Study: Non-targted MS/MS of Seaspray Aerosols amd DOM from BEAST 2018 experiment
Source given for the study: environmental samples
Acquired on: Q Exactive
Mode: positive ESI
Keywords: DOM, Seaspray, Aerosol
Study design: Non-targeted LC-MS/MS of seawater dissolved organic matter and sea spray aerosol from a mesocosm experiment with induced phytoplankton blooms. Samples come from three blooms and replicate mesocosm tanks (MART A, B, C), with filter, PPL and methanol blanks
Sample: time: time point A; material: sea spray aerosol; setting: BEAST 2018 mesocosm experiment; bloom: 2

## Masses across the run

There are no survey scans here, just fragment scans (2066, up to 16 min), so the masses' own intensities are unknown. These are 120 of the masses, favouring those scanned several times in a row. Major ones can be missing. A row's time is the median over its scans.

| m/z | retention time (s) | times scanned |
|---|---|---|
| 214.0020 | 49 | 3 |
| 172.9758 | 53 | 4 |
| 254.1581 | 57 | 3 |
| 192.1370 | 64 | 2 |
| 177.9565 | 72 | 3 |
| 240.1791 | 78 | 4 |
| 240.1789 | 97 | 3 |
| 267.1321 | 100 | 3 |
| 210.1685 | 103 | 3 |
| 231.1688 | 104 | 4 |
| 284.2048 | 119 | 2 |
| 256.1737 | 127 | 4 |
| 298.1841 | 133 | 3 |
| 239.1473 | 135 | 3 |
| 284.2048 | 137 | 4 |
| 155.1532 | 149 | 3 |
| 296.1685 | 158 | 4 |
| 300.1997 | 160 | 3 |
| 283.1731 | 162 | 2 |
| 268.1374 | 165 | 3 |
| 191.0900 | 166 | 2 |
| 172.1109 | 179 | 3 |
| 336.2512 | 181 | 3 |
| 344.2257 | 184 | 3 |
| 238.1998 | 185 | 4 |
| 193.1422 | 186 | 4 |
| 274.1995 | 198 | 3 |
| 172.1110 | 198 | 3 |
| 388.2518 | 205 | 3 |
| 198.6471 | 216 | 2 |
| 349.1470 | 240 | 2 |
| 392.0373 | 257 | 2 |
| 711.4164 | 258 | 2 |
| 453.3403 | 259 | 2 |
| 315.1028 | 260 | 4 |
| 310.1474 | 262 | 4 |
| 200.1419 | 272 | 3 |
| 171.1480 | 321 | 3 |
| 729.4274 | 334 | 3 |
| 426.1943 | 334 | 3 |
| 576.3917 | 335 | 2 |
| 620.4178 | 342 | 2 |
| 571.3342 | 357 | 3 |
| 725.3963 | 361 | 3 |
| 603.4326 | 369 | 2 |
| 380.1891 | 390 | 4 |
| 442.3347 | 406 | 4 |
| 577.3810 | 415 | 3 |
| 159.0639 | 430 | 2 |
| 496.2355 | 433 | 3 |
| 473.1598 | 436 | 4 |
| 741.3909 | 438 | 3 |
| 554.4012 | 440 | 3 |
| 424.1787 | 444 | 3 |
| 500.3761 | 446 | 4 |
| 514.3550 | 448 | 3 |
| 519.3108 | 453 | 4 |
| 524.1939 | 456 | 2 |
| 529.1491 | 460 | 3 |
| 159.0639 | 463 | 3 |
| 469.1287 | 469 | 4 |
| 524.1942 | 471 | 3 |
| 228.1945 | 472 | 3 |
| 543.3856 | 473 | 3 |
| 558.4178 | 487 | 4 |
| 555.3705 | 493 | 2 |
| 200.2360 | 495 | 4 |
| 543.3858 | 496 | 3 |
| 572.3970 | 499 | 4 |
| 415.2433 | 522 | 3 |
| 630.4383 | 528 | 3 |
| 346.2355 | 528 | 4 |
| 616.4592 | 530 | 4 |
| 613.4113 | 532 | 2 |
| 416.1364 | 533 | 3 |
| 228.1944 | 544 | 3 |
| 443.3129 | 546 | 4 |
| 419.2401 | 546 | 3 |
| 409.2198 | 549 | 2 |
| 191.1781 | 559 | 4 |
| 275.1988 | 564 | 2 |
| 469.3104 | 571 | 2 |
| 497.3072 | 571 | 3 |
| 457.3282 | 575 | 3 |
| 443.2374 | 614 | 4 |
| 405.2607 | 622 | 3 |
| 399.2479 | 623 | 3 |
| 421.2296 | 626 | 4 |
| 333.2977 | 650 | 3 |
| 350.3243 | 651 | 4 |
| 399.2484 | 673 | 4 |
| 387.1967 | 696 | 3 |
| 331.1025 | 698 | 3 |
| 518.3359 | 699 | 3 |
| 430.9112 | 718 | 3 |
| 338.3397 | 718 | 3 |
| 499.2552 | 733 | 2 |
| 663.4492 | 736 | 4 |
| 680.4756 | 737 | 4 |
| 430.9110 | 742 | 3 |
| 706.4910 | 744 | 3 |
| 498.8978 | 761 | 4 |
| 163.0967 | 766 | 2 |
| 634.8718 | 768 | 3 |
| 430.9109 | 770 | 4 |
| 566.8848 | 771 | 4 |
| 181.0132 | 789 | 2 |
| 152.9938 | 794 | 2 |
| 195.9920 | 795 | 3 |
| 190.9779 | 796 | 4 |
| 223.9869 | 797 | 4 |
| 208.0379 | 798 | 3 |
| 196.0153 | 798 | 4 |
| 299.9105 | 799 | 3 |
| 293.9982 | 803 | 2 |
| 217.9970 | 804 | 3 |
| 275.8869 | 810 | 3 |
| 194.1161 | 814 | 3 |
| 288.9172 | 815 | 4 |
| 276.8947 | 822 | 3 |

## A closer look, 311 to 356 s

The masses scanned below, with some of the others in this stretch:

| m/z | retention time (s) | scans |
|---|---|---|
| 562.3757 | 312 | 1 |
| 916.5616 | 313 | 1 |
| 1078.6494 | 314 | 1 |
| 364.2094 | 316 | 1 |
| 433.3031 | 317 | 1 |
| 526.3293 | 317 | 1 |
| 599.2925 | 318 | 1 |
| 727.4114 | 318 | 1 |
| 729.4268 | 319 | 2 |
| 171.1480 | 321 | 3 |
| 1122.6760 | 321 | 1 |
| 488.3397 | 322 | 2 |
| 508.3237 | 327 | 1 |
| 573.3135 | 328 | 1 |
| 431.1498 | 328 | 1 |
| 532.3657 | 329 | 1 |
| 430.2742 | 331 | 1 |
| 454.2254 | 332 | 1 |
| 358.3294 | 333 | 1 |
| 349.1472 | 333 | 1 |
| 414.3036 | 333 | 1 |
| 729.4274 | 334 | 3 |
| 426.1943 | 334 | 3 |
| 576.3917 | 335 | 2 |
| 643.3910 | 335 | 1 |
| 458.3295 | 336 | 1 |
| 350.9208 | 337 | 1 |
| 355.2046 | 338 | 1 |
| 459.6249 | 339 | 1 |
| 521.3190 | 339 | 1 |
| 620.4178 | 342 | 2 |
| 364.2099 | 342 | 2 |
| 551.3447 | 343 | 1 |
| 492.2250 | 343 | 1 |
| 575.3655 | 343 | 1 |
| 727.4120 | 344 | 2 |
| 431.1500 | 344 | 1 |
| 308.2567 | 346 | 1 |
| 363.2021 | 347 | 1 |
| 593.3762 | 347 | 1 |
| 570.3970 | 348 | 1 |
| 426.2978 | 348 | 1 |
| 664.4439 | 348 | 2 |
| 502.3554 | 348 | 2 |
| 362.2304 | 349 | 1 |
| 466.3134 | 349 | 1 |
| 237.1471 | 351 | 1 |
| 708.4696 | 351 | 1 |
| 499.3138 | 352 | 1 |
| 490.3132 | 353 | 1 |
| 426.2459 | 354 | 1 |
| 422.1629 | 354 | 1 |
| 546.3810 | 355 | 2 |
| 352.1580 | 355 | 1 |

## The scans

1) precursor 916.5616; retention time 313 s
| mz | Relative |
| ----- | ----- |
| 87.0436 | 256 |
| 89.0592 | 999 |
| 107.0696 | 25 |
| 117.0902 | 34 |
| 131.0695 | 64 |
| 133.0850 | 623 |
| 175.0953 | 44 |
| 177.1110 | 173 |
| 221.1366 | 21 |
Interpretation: Likely OCCOCCOCCOCCOCCOCCOCCOCCOCCOCCOCCOCCOCCOCCOCCOCCOCCOCCOCCOCCO (C40H82O21, [M+NH4]+). Estimated probability 0.77. Class: Organooxygen compounds.
Peak formulas, by exact mass: 177.1110 C8H17O4+ (piece *CCOCCOCCOCCO); 175.0953 C8H15O4+; 133.0850 C6H13O3+ (piece *CCOCCOCCO); 131.0695 C6H11O3+; 89.0592 C4H9O2+ (piece *CCOCCO); 87.0436 C4H7O2+
Chance of each structure for C40H82O21 [M+NH4]+: OCCOCCOCCOCCOCCOCCOCCOCCOCCOCCOCCOCCOCCOCCOCCOCCOCCOCCOCCOCCO: 77%; something else: 23%

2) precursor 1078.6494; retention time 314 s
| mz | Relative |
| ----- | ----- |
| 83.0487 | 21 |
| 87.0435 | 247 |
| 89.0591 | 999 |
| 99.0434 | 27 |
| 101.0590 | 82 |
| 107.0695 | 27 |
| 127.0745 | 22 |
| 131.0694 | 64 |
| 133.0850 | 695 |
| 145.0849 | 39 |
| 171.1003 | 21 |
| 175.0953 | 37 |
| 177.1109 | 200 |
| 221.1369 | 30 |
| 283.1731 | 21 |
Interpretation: Ion formula probably C47H100NO25+. Estimated probability 0.61.
Peak formulas, by exact mass: 177.1109 C8H17O4+; 133.0850 C6H13O3+; 131.0694 C6H11O3+; 101.0590 C5H9O2+; 89.0591 C4H9O2+; 87.0435 C4H7O2+
Chance of each structure for C47H96O25 [M+NH4]+: OCCOCCOCCOCCOCCOCCOCCOCCOCCOCCOCCOCCOCCOCCOCCOCCOCCOCCOCCOCCOCCOCCOCC(O)CO (in silico): 7%; COC(O)COCCOCCOCCOCCOCCOCCOCCOCCOCCOCCOCCOCCOCCOCCOCCOCCOCCOCCOCCOCCOCCOCCO: 5%; something else: 88%

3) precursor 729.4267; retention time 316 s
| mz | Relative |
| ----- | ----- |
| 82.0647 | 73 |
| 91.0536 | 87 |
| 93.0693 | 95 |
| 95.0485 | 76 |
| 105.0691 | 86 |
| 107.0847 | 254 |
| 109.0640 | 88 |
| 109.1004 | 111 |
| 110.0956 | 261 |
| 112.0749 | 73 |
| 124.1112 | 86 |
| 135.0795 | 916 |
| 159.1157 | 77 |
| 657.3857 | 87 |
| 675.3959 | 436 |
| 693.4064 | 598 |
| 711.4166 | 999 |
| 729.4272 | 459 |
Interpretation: Ion C40H61N2O10+, likely [M+H]+ of C40H60N2O10; structure open. Estimated probability 0.76.
Peak formulas, by exact mass: 729.4272 C40H61N2O10+ precursor; 711.4166 C40H59N2O9+; 693.4064 C40H57N2O8+; 675.3959 C40H55N2O7+; 657.3857 C40H53N2O6+; 159.1157 C12H15+; 135.0795 C9H11O+; 124.1112 C8H14N+; 112.0749 C6H10NO+; 110.0956 C7H12N+; 109.1004 C8H13+; 109.0640 C7H9O+; 107.0847 C8H11+; 105.0691 C8H9+; 95.0485 C6H7O+; 93.0693 C7H9+; 91.0536 C7H7+; 82.0647 C5H8N+

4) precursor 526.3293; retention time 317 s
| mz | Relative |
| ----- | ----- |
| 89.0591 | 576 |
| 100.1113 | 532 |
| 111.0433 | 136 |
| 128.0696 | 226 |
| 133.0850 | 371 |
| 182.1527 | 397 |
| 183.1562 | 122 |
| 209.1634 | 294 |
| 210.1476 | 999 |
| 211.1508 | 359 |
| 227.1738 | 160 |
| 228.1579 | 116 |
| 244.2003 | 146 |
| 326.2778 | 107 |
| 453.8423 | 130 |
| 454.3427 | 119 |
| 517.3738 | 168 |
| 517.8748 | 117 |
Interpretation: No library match. Formula: undetermined. Fragments with one fitting formula: 133.0850 C6H13O3+, 128.0696 C6H10NO2+, 111.0433 C6H7O2+, 100.1113 C6H14N+, 89.0591 C4H9O2+.

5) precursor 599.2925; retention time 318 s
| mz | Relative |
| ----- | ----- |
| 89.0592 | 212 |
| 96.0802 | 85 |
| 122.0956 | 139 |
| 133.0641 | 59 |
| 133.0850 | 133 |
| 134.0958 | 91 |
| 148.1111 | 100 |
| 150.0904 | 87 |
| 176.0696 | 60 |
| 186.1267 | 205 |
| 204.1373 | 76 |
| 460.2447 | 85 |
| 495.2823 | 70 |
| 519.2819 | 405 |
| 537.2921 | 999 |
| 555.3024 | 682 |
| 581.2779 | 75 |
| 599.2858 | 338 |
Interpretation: Ion C32H43N2O9+, likely [M+H]+ of C32H42N2O9; structure open. Estimated probability 0.77.
Peak formulas, by exact mass: 599.2858 C32H43N2O9+ precursor; 555.3024 C31H43N2O7+; 537.2921 C31H41N2O6+; 519.2819 C31H39N2O5+; 495.2823 C29H39N2O5+; 460.2447 C29H34NO4+; 204.1373 C13H18NO+; 186.1267 C13H16N+; 176.0696 C10H10NO2+; 150.0904 C9H12NO+; 148.1111 C10H14N+; 134.0958 C9H12N+; 133.0641 C9H9O+; 122.0956 C8H12N+; 96.0802 C6H10N+

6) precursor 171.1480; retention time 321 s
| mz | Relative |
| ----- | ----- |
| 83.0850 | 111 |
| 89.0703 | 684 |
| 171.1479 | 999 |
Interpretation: Ion C9H19N2O+, likely [M+H]+ of C9H18N2O; structure open. Estimated probability 0.93.
Peak formulas, by exact mass: 171.1479 C9H19N2O+ precursor; 89.0703 C3H9N2O+; 83.0850 C6H11+
Chance of each structure for C9H18N2O [M+H]+: 2-amino-N-cyclohexylpropanamide, CC(N)C(=O)NC1CCCCC1: 8%; 2-(methylamino)-N-(1-methylcyclopentyl)acetamide, CNCC(=O)NC1(C)CCCC1: 4%; 1-Cyclohexyl-3-ethylurea, CCNC(=O)NC1CCCCC1: 4%; something else: 84%

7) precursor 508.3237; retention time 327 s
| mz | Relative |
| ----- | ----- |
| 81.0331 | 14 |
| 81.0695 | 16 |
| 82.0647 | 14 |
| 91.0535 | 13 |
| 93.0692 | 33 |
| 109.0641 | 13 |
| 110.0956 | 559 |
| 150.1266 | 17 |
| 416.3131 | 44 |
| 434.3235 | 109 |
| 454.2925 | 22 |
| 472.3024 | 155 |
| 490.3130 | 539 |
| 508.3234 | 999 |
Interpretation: The ion is C28H46NO7+. Estimated probability 1.00.
Peak formulas, by exact mass: 508.3234 C28H46NO7+ precursor; 490.3130 C28H44NO6+; 472.3024 C28H42NO5+; 434.3235 C26H44NO4+; 416.3131 C26H42NO3+; 110.0956 C7H12N+; 93.0692 C7H9+

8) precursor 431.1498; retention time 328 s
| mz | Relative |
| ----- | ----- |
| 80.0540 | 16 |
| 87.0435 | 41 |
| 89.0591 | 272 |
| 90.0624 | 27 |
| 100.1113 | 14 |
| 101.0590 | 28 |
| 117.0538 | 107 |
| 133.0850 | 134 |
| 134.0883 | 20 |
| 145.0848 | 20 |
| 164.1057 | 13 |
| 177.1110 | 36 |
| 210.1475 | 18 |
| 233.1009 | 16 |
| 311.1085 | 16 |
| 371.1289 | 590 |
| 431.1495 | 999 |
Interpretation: Ion C17H28NaO11+, likely [M+Na]+ of C17H28O11; structure open. Another ion of the same compound would help confirm this. Estimated probability 0.93.
Peak formulas, by exact mass: 431.1495 C17H28NaO11+ precursor; 371.1289 C15H24NaO9+; 177.1110 C8H17O4+; 133.0850 C6H13O3+; 117.0538 C5H9O3+; 101.0590 C5H9O2+; 89.0591 C4H9O2+; 87.0435 C4H7O2+

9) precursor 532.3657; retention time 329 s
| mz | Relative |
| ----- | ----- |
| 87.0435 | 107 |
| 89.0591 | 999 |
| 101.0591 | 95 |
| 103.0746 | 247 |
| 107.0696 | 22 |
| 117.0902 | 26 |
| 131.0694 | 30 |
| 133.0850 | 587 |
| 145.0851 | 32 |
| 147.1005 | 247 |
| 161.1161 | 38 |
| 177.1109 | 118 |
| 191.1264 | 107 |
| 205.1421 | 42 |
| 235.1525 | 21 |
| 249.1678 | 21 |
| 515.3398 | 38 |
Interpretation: Ion C24H54NO11+, likely [M+NH4]+ of C24H50O11; structure open. Estimated probability 0.97.
Peak formulas, by exact mass: 205.1421 C10H21O4+; 191.1264 C9H19O4+; 177.1109 C8H17O4+; 147.1005 C7H15O3+; 133.0850 C6H13O3+; 103.0746 C5H11O2+; 101.0591 C5H9O2+; 89.0591 C4H9O2+; 87.0435 C4H7O2+
Chance of each structure for C24H50O11 [M+NH4]+: COCCOCCOCCOCCOCCOCCOCCOCCOCCOCCOC(C)C: 11%; something else: 89%

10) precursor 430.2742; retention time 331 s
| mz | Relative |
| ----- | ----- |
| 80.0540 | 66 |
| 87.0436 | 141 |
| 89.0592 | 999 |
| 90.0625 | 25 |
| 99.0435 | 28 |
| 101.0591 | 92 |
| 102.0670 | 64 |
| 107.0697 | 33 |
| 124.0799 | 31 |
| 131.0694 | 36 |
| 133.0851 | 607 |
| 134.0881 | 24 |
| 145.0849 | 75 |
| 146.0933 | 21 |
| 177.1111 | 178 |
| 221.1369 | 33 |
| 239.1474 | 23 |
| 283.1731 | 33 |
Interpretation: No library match. Formula: undetermined. Fragments with one fitting formula: 145.0849 C7H13O3+, 133.0851 C6H13O3+, 101.0591 C5H9O2+, 89.0592 C4H9O2+, 87.0436 C4H7O2+.

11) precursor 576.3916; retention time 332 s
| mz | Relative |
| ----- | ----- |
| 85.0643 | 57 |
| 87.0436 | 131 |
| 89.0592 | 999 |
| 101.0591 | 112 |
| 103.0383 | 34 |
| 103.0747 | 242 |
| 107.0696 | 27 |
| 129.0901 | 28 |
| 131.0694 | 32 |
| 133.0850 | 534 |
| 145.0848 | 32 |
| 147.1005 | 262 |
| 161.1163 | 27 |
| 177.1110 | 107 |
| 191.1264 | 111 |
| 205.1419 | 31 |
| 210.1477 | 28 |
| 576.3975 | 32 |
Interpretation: Ion C26H58NO12+, likely [M+NH4]+ of C26H54O12; structure open. This scan alone may not settle the call. Estimated probability 0.91.
Peak formulas, by exact mass: 576.3975 C26H58NO12+ precursor; 191.1264 C9H19O4+; 177.1110 C8H17O4+; 147.1005 C7H15O3+; 133.0850 C6H13O3+; 103.0747 C5H11O2+; 101.0591 C5H9O2+; 89.0592 C4H9O2+; 87.0436 C4H7O2+; 85.0643 C5H9O+
Chance of each structure for C26H54O12 [M+NH4]+: COCCOCCOCCOCCOCCOCCOCCOCCOCCOCCOCCOC(C)C: 14%; CCCCOCCOCCOCCOCCOCCOCCOCCOCCOCCOCCOCCO: 7%; something else: 79%

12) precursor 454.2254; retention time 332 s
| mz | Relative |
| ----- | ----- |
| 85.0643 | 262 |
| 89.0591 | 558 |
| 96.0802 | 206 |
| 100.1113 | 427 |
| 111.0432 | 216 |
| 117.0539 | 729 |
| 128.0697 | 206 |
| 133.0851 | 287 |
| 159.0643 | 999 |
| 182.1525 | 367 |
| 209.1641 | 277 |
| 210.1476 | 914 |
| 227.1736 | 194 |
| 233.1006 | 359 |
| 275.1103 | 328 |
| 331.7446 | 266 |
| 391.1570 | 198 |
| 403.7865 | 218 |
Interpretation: The ion is C19H36NO11+. Estimated probability 0.98.
Peak formulas, by exact mass: 391.1570 C17H27O10+; 275.1103 C12H19O7+; 233.1006 C10H17O6+; 210.1476 C12H20NO2+; 182.1525 C11H20NO+; 159.0643 C7H11O4+; 133.0851 C6H13O3+; 117.0539 C5H9O3+; 111.0432 C6H7O2+; 89.0591 C4H9O2+; 85.0643 C5H9O+

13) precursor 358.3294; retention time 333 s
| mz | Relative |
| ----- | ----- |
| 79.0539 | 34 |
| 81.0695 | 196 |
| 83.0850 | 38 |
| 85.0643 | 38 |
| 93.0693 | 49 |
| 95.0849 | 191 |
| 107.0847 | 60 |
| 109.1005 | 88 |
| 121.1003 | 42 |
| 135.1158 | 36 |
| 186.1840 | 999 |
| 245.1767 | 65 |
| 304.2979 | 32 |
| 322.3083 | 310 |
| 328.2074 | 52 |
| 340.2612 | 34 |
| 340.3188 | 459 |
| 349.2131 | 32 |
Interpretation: Ion C21H44NO3+, likely [M+H]+ of C21H43NO3; structure open. Estimated probability 0.83.
Peak formulas, by exact mass: 340.3188 C21H42NO2+; 322.3083 C21H40NO+; 186.1840 C11H24NO+; 121.1003 C9H13+; 109.1005 C8H13+; 107.0847 C8H11+; 95.0849 C7H11+; 93.0693 C7H9+; 81.0695 C6H9+

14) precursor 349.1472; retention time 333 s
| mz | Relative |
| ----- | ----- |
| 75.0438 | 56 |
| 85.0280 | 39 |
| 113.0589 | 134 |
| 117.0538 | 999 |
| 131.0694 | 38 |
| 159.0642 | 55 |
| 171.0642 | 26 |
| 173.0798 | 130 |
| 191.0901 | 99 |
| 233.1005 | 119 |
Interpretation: Ion formula probably C15H25O9+. Estimated probability 0.85.
Peak formulas, by exact mass: 233.1005 C10H17O6+; 191.0901 C8H15O5+; 173.0798 C8H13O4+; 159.0642 C7H11O4+; 117.0538 C5H9O3+; 113.0589 C6H9O2+; 75.0438 C3H7O2+

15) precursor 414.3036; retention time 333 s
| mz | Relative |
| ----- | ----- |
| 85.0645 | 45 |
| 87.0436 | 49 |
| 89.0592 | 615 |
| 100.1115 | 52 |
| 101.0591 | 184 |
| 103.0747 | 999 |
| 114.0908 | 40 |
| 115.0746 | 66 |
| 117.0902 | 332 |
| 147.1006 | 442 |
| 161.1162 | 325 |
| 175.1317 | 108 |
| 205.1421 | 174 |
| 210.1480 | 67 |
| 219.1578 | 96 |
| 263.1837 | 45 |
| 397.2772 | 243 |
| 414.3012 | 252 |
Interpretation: Ion C19H44NO8+, likely [M+NH4]+ of C19H40O8; structure open. Estimated probability 0.92. Class: Organooxygen compounds.
Peak formulas, by exact mass: 414.3012 C19H44NO8+ precursor; 397.2772 C19H41O8+; 219.1578 C11H23O4+; 210.1480 C12H20NO2+; 205.1421 C10H21O4+; 175.1317 C9H19O3+; 161.1162 C8H17O3+; 147.1006 C7H15O3+; 117.0902 C6H13O2+; 115.0746 C6H11O2+; 103.0747 C5H11O2+; 101.0591 C5H9O2+; 89.0592 C4H9O2+; 87.0436 C4H7O2+; 85.0645 C5H9O+

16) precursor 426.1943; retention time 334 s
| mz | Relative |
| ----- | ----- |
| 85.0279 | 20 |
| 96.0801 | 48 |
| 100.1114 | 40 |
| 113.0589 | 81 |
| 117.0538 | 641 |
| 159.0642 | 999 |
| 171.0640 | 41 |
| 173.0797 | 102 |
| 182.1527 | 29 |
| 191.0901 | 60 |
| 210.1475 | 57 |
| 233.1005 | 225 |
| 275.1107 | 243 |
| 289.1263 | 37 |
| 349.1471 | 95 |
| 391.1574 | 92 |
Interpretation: Ion C17H32NO11+, likely [M+NH4]+ of C17H28O11; structure open. Estimated probability 1.00.
Peak formulas, by exact mass: 391.1574 C17H27O10+; 349.1471 C15H25O9+; 275.1107 C12H19O7+; 233.1005 C10H17O6+; 210.1475 C12H20NO2+; 191.0901 C8H15O5+; 173.0797 C8H13O4+; 171.0640 C8H11O4+; 159.0642 C7H11O4+; 117.0538 C5H9O3+; 113.0589 C6H9O2+

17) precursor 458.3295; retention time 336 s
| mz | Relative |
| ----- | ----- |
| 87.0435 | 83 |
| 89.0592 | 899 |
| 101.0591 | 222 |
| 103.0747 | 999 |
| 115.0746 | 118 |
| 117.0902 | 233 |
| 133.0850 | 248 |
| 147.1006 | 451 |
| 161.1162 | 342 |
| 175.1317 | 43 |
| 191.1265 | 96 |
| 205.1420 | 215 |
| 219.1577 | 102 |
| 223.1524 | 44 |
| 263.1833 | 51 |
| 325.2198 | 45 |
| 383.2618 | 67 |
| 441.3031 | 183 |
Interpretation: Ion C21H48NO9+, likely [M+NH4]+ of C21H44O9; structure open. Estimated probability 0.92.
Peak formulas, by exact mass: 441.3031 C21H45O9+; 383.2618 C18H39O8+; 325.2198 C15H33O7+; 223.1524 C10H23O5+; 219.1577 C11H23O4+; 205.1420 C10H21O4+; 191.1265 C9H19O4+; 175.1317 C9H19O3+; 161.1162 C8H17O3+; 147.1006 C7H15O3+; 133.0850 C6H13O3+; 117.0902 C6H13O2+; 115.0746 C6H11O2+; 103.0747 C5H11O2+; 101.0591 C5H9O2+; 89.0592 C4H9O2+; 87.0435 C4H7O2+

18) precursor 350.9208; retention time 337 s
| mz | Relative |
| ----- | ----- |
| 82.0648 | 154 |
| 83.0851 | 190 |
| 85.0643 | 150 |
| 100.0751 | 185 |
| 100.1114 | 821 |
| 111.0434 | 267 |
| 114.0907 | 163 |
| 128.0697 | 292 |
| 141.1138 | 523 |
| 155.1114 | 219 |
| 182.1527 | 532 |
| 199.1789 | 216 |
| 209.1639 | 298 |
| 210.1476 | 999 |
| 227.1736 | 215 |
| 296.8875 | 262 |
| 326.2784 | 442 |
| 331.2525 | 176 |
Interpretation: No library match. Formula: undetermined. Fragments with one fitting formula: 128.0697 C6H10NO2+, 114.0907 C6H12NO+, 111.0434 C6H7O2+, 100.1114 C6H14N+, 100.0751 C5H10NO+, 85.0643 C5H9O+, 83.0851 C6H11+, 82.0648 C5H8N+.

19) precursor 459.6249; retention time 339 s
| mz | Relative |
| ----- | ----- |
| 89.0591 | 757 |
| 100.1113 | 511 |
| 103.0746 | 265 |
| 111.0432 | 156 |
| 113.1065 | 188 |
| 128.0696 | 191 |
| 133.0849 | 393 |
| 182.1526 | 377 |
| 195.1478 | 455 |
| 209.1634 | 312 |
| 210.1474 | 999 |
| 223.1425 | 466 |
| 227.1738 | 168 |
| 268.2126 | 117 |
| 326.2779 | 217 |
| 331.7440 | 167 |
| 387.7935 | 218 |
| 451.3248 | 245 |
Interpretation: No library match. Formula: undetermined. Fragments with one fitting formula: 133.0849 C6H13O3+, 128.0696 C6H10NO2+, 113.1065 C6H13N2+, 111.0432 C6H7O2+, 103.0746 C5H11O2+, 100.1113 C6H14N+, 89.0591 C4H9O2+.

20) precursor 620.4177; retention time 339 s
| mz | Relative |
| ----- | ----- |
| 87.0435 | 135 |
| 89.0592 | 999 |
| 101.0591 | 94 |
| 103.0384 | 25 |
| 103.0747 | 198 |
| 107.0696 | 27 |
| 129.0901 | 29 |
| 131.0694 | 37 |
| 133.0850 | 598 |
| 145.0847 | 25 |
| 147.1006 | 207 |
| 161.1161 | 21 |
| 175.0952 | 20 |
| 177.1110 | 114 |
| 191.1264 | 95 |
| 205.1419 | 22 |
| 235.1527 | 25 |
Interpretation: Ion C28H62NO13+, likely [M+NH4]+ of C28H58O13; structure open. Estimated probability 0.97.
Peak formulas, by exact mass: 191.1264 C9H19O4+; 177.1110 C8H17O4+; 147.1006 C7H15O3+; 133.0850 C6H13O3+; 103.0747 C5H11O2+; 101.0591 C5H9O2+; 89.0592 C4H9O2+; 87.0435 C4H7O2+

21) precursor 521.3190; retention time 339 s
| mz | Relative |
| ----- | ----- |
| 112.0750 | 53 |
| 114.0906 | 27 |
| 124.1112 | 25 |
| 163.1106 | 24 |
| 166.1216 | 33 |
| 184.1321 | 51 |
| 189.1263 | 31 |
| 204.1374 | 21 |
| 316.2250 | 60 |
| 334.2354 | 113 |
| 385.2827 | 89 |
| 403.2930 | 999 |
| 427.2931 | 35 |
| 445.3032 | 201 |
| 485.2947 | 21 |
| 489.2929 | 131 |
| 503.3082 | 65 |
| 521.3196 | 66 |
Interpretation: Ion C28H45N2O7+, likely [M+H]+ of C28H44N2O7; structure open. Estimated probability 0.81.
Peak formulas, by exact mass: 521.3196 C28H45N2O7+ precursor; 503.3082 C28H43N2O6+; 489.2929 C27H41N2O6+; 445.3032 C26H41N2O4+; 403.2930 C24H39N2O3+; 385.2827 C24H37N2O2+; 334.2354 C20H32NO3+; 316.2250 C20H30NO2+; 184.1321 C10H18NO2+; 112.0750 C6H10NO+

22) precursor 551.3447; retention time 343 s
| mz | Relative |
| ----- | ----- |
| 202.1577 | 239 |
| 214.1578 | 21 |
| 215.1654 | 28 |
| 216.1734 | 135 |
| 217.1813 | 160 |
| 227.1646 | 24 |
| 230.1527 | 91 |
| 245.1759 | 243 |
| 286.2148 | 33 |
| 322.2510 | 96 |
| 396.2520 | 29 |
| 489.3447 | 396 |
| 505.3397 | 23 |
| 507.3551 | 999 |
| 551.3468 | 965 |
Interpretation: Formula only (level 4): ion C33H47N2O5+; adduct uncertain.
Peak formulas, by exact mass: 551.3468 C33H47N2O5+ precursor; 507.3551 C32H47N2O3+; 489.3447 C32H45N2O2+; 322.2510 C23H32N+; 245.1759 C16H23NO+•; 230.1527 C15H20NO+; 217.1813 C15H23N+•; 216.1734 C15H22N+; 202.1577 C14H20N+

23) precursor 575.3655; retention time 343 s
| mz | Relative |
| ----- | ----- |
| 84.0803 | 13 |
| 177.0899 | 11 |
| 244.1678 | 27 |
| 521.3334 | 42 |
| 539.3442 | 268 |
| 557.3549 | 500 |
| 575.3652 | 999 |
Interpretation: Ion formula probably C32H51N2O7+. Estimated probability 0.63.
Peak formulas, by exact mass: 575.3652 C32H51N2O7+ precursor; 557.3549 C32H49N2O6+; 539.3442 C32H47N2O5+; 521.3334 C32H45N2O4+; 244.1678 C16H22NO+

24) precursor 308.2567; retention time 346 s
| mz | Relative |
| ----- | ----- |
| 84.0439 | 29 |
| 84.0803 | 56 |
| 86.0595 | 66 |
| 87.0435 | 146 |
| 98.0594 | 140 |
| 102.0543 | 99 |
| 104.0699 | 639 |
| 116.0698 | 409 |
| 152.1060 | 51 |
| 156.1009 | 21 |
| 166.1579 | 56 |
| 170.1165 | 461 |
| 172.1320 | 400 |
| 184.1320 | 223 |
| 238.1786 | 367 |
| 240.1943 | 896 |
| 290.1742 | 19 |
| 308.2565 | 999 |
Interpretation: The ion is C19H34NO2+. Estimated probability 1.00.
Peak formulas, by exact mass: 308.2565 C19H34NO2+ precursor; 240.1943 C14H26NO2+; 238.1786 C14H24NO2+; 184.1320 C10H18NO2+; 172.1320 C9H18NO2+; 170.1165 C9H16NO2+; 166.1579 C11H20N+; 152.1060 C9H14NO+; 116.0698 C5H10NO2+; 104.0699 C4H10NO2+; 102.0543 C4H8NO2+; 98.0594 C5H8NO+; 87.0435 C4H7O2+; 86.0595 C4H8NO+; 84.0803 C5H10N+

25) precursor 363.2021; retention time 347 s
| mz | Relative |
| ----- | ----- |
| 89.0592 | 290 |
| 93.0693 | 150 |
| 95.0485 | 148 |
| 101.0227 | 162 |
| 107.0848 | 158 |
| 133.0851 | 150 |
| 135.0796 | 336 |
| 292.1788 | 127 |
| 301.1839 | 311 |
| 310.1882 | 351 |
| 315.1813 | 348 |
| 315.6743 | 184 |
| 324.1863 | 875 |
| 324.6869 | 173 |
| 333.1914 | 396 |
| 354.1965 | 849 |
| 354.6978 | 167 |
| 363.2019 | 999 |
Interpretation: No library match. Formula: undetermined. Losses from the precursor: CH2O to 333.1914. Fragments with one fitting formula: 135.0796 C9H11O+, 133.0851 C6H13O3+, 107.0848 C8H11+, 101.0227 C4H5O3+, 95.0485 C6H7O+, 93.0693 C7H9+, 89.0592 C4H9O2+.

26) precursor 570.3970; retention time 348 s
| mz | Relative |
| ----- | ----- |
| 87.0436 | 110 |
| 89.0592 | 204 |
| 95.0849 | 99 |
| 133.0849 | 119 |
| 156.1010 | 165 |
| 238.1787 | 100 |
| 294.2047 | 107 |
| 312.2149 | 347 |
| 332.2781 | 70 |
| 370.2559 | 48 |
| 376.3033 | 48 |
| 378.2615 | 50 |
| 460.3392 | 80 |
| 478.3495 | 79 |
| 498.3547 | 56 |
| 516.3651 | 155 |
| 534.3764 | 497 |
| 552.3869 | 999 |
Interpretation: Ion C31H56NO8+, likely [M+H]+ of C31H55NO8; structure open. Estimated probability 0.93.
Peak formulas, by exact mass: 552.3869 C31H54NO7+; 534.3764 C31H52NO6+; 516.3651 C31H50NO5+; 498.3547 C31H48NO4+; 478.3495 C28H48NO5+; 460.3392 C28H46NO4+; 378.2615 C22H36NO4+; 376.3033 C20H42NO5+; 370.2559 C20H36NO5+; 332.2781 C18H38NO4+; 312.2149 C17H30NO4+; 294.2047 C17H28NO3+; 238.1787 C14H24NO2+; 156.1010 C8H14NO2+; 95.0849 C7H11+; 87.0436 C4H7O2+

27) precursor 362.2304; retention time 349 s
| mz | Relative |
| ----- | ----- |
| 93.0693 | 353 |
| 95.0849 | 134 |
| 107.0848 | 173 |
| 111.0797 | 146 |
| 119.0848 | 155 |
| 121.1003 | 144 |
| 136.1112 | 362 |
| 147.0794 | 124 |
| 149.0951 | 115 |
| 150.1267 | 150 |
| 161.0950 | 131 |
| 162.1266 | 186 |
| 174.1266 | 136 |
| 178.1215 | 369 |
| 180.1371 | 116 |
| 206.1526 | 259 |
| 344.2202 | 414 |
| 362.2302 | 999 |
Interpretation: Ion C21H32NO4+, likely [M+H]+ of C21H31NO4; structure open. Estimated probability 0.83.
Peak formulas, by exact mass: 362.2302 C21H32NO4+ precursor; 344.2202 C21H30NO3+; 206.1526 C13H20NO+; 180.1371 C11H18NO+; 178.1215 C11H16NO+; 174.1266 C12H16N+; 162.1266 C11H16N+; 161.0950 C11H13O+; 150.1267 C10H16N+; 149.0951 C10H13O+; 147.0794 C10H11O+; 136.1112 C9H14N+; 121.1003 C9H13+; 119.0848 C9H11+; 111.0797 C7H11O+; 107.0848 C8H11+; 95.0849 C7H11+; 93.0693 C7H9+

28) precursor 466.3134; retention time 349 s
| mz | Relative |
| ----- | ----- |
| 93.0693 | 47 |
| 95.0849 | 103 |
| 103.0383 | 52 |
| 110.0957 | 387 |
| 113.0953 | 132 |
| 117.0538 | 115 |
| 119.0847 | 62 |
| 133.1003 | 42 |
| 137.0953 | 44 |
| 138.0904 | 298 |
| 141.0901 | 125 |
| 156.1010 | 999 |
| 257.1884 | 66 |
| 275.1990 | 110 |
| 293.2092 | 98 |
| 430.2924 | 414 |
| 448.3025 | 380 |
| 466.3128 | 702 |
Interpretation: The ion is C26H44NO6+. Estimated probability 0.98.
Peak formulas, by exact mass: 466.3128 C26H44NO6+ precursor; 448.3025 C26H42NO5+; 430.2924 C26H40NO4+; 293.2092 C18H29O3+; 275.1990 C18H27O2+; 257.1884 C18H25O+; 156.1010 C8H14NO2+; 141.0901 C8H13O2+; 138.0904 C8H12NO+; 137.0953 C9H13O+; 133.1003 C10H13+; 119.0847 C9H11+; 117.0538 C5H9O3+; 113.0953 C7H13O+; 110.0957 C7H12N+; 103.0383 C4H7O3+; 95.0849 C7H11+; 93.0693 C7H9+

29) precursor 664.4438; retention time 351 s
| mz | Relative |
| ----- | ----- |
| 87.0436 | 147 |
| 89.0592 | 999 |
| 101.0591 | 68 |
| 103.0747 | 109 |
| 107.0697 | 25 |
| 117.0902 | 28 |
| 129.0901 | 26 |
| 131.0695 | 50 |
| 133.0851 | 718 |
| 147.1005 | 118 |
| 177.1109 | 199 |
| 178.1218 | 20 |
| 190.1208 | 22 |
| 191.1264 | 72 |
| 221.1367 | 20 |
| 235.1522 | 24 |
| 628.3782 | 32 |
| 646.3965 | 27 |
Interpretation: Ion C30H66NO14+, likely [M+NH4]+ of C30H62O14; structure open. Estimated probability 0.96.
Peak formulas, by exact mass: 191.1264 C9H19O4+; 177.1109 C8H17O4+; 147.1005 C7H15O3+; 133.0851 C6H13O3+; 131.0695 C6H11O3+; 103.0747 C5H11O2+; 101.0591 C5H9O2+; 89.0592 C4H9O2+; 87.0436 C4H7O2+

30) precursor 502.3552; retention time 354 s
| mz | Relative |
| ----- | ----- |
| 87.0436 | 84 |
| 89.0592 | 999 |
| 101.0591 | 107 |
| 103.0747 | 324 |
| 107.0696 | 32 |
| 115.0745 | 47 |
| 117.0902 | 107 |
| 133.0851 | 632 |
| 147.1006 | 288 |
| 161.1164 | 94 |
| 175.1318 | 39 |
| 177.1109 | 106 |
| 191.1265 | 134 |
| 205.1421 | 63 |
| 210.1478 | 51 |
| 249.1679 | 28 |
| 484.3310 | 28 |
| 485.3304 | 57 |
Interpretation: Ion C23H52NO10+, likely [M+NH4]+ of C23H48O10; structure open. Estimated probability 0.96.
Peak formulas, by exact mass: 210.1478 C12H20NO2+; 205.1421 C10H21O4+; 191.1265 C9H19O4+; 177.1109 C8H17O4+; 161.1164 C8H17O3+; 147.1006 C7H15O3+; 133.0851 C6H13O3+; 117.0902 C6H13O2+; 115.0745 C6H11O2+; 103.0747 C5H11O2+; 101.0591 C5H9O2+; 89.0592 C4H9O2+; 87.0436 C4H7O2+

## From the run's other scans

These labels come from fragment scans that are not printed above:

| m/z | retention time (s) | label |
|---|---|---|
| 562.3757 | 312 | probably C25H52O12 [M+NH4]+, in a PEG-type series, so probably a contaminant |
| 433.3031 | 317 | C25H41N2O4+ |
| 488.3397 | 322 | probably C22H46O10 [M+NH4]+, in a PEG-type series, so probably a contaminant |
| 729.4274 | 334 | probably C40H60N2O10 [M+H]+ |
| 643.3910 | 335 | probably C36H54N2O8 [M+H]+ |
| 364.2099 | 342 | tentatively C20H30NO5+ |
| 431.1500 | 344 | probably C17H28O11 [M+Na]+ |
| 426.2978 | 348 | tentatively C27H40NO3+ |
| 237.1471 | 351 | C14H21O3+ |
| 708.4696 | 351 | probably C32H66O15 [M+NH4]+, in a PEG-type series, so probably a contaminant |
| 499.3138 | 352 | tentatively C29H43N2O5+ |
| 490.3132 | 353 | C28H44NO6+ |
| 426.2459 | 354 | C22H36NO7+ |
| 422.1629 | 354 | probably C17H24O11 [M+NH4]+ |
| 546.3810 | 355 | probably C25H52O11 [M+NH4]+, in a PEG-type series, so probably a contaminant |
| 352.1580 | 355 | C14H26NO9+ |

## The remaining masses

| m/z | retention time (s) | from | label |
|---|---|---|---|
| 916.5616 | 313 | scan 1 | likely OCCOCCOCCOCCOCCOCCOCCOCCOCCOCCOCCOCCOCCOCCOCCOCCOCCOCCOCCOCCO, C40H82O21 [M+NH4]+, usually a lab contaminant |
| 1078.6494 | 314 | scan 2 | tentatively C47H100NO25+, in a PEG-type series, so probably a contaminant |
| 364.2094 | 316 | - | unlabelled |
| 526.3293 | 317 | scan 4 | unlabelled |
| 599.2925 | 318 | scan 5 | probably C32H42N2O9 [M+H]+ |
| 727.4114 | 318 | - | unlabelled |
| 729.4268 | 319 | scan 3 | probably C40H60N2O10 [M+H]+ |
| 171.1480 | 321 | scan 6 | probably C9H18N2O [M+H]+ |
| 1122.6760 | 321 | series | likely an ethoxylated polymer, in a series 44.026 Da apart in neutral mass |
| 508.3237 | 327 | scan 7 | C28H46NO7+ |
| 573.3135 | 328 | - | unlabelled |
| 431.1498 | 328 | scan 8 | probably C17H28O11 [M+Na]+ |
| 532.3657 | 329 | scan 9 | probably C24H50O11 [M+NH4]+, in a PEG-type series, so probably a contaminant |
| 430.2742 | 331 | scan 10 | unlabelled |
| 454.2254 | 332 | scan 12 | C19H36NO11+ |
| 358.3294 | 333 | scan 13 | probably C21H43NO3 [M+H]+ |
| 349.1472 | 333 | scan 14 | tentatively C15H25O9+ |
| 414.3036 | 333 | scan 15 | probably C19H40O8 [M+NH4]+, in a PEG-type series, so probably a contaminant |
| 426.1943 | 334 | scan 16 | probably C17H28O11 [M+NH4]+ |
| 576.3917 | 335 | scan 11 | probably C26H54O12 [M+NH4]+, in a PEG-type series, so probably a contaminant |
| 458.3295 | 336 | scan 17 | probably C21H44O9 [M+NH4]+, in a PEG-type series, so probably a contaminant |
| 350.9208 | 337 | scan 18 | unlabelled |
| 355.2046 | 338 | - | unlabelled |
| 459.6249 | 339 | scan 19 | unlabelled |
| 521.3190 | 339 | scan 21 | probably C28H44N2O7 [M+H]+ |
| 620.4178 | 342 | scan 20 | probably C28H58O13 [M+NH4]+, in a PEG-type series, so probably a contaminant |
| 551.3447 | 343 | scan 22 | C33H47N2O5+ |
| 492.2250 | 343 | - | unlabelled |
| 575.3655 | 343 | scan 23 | tentatively C32H51N2O7+ |
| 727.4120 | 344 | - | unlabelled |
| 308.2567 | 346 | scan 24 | C19H34NO2+ |
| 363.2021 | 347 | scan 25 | unlabelled |
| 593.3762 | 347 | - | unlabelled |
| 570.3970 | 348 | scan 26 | probably C31H55NO8 [M+H]+ |
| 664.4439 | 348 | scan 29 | probably C30H62O14 [M+NH4]+, in a PEG-type series, so probably a contaminant |
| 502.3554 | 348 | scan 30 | probably C23H48O10 [M+NH4]+, in a PEG-type series, so probably a contaminant |
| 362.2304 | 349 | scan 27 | probably C21H31NO4 [M+H]+ |
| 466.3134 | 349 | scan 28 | C26H44NO6+ |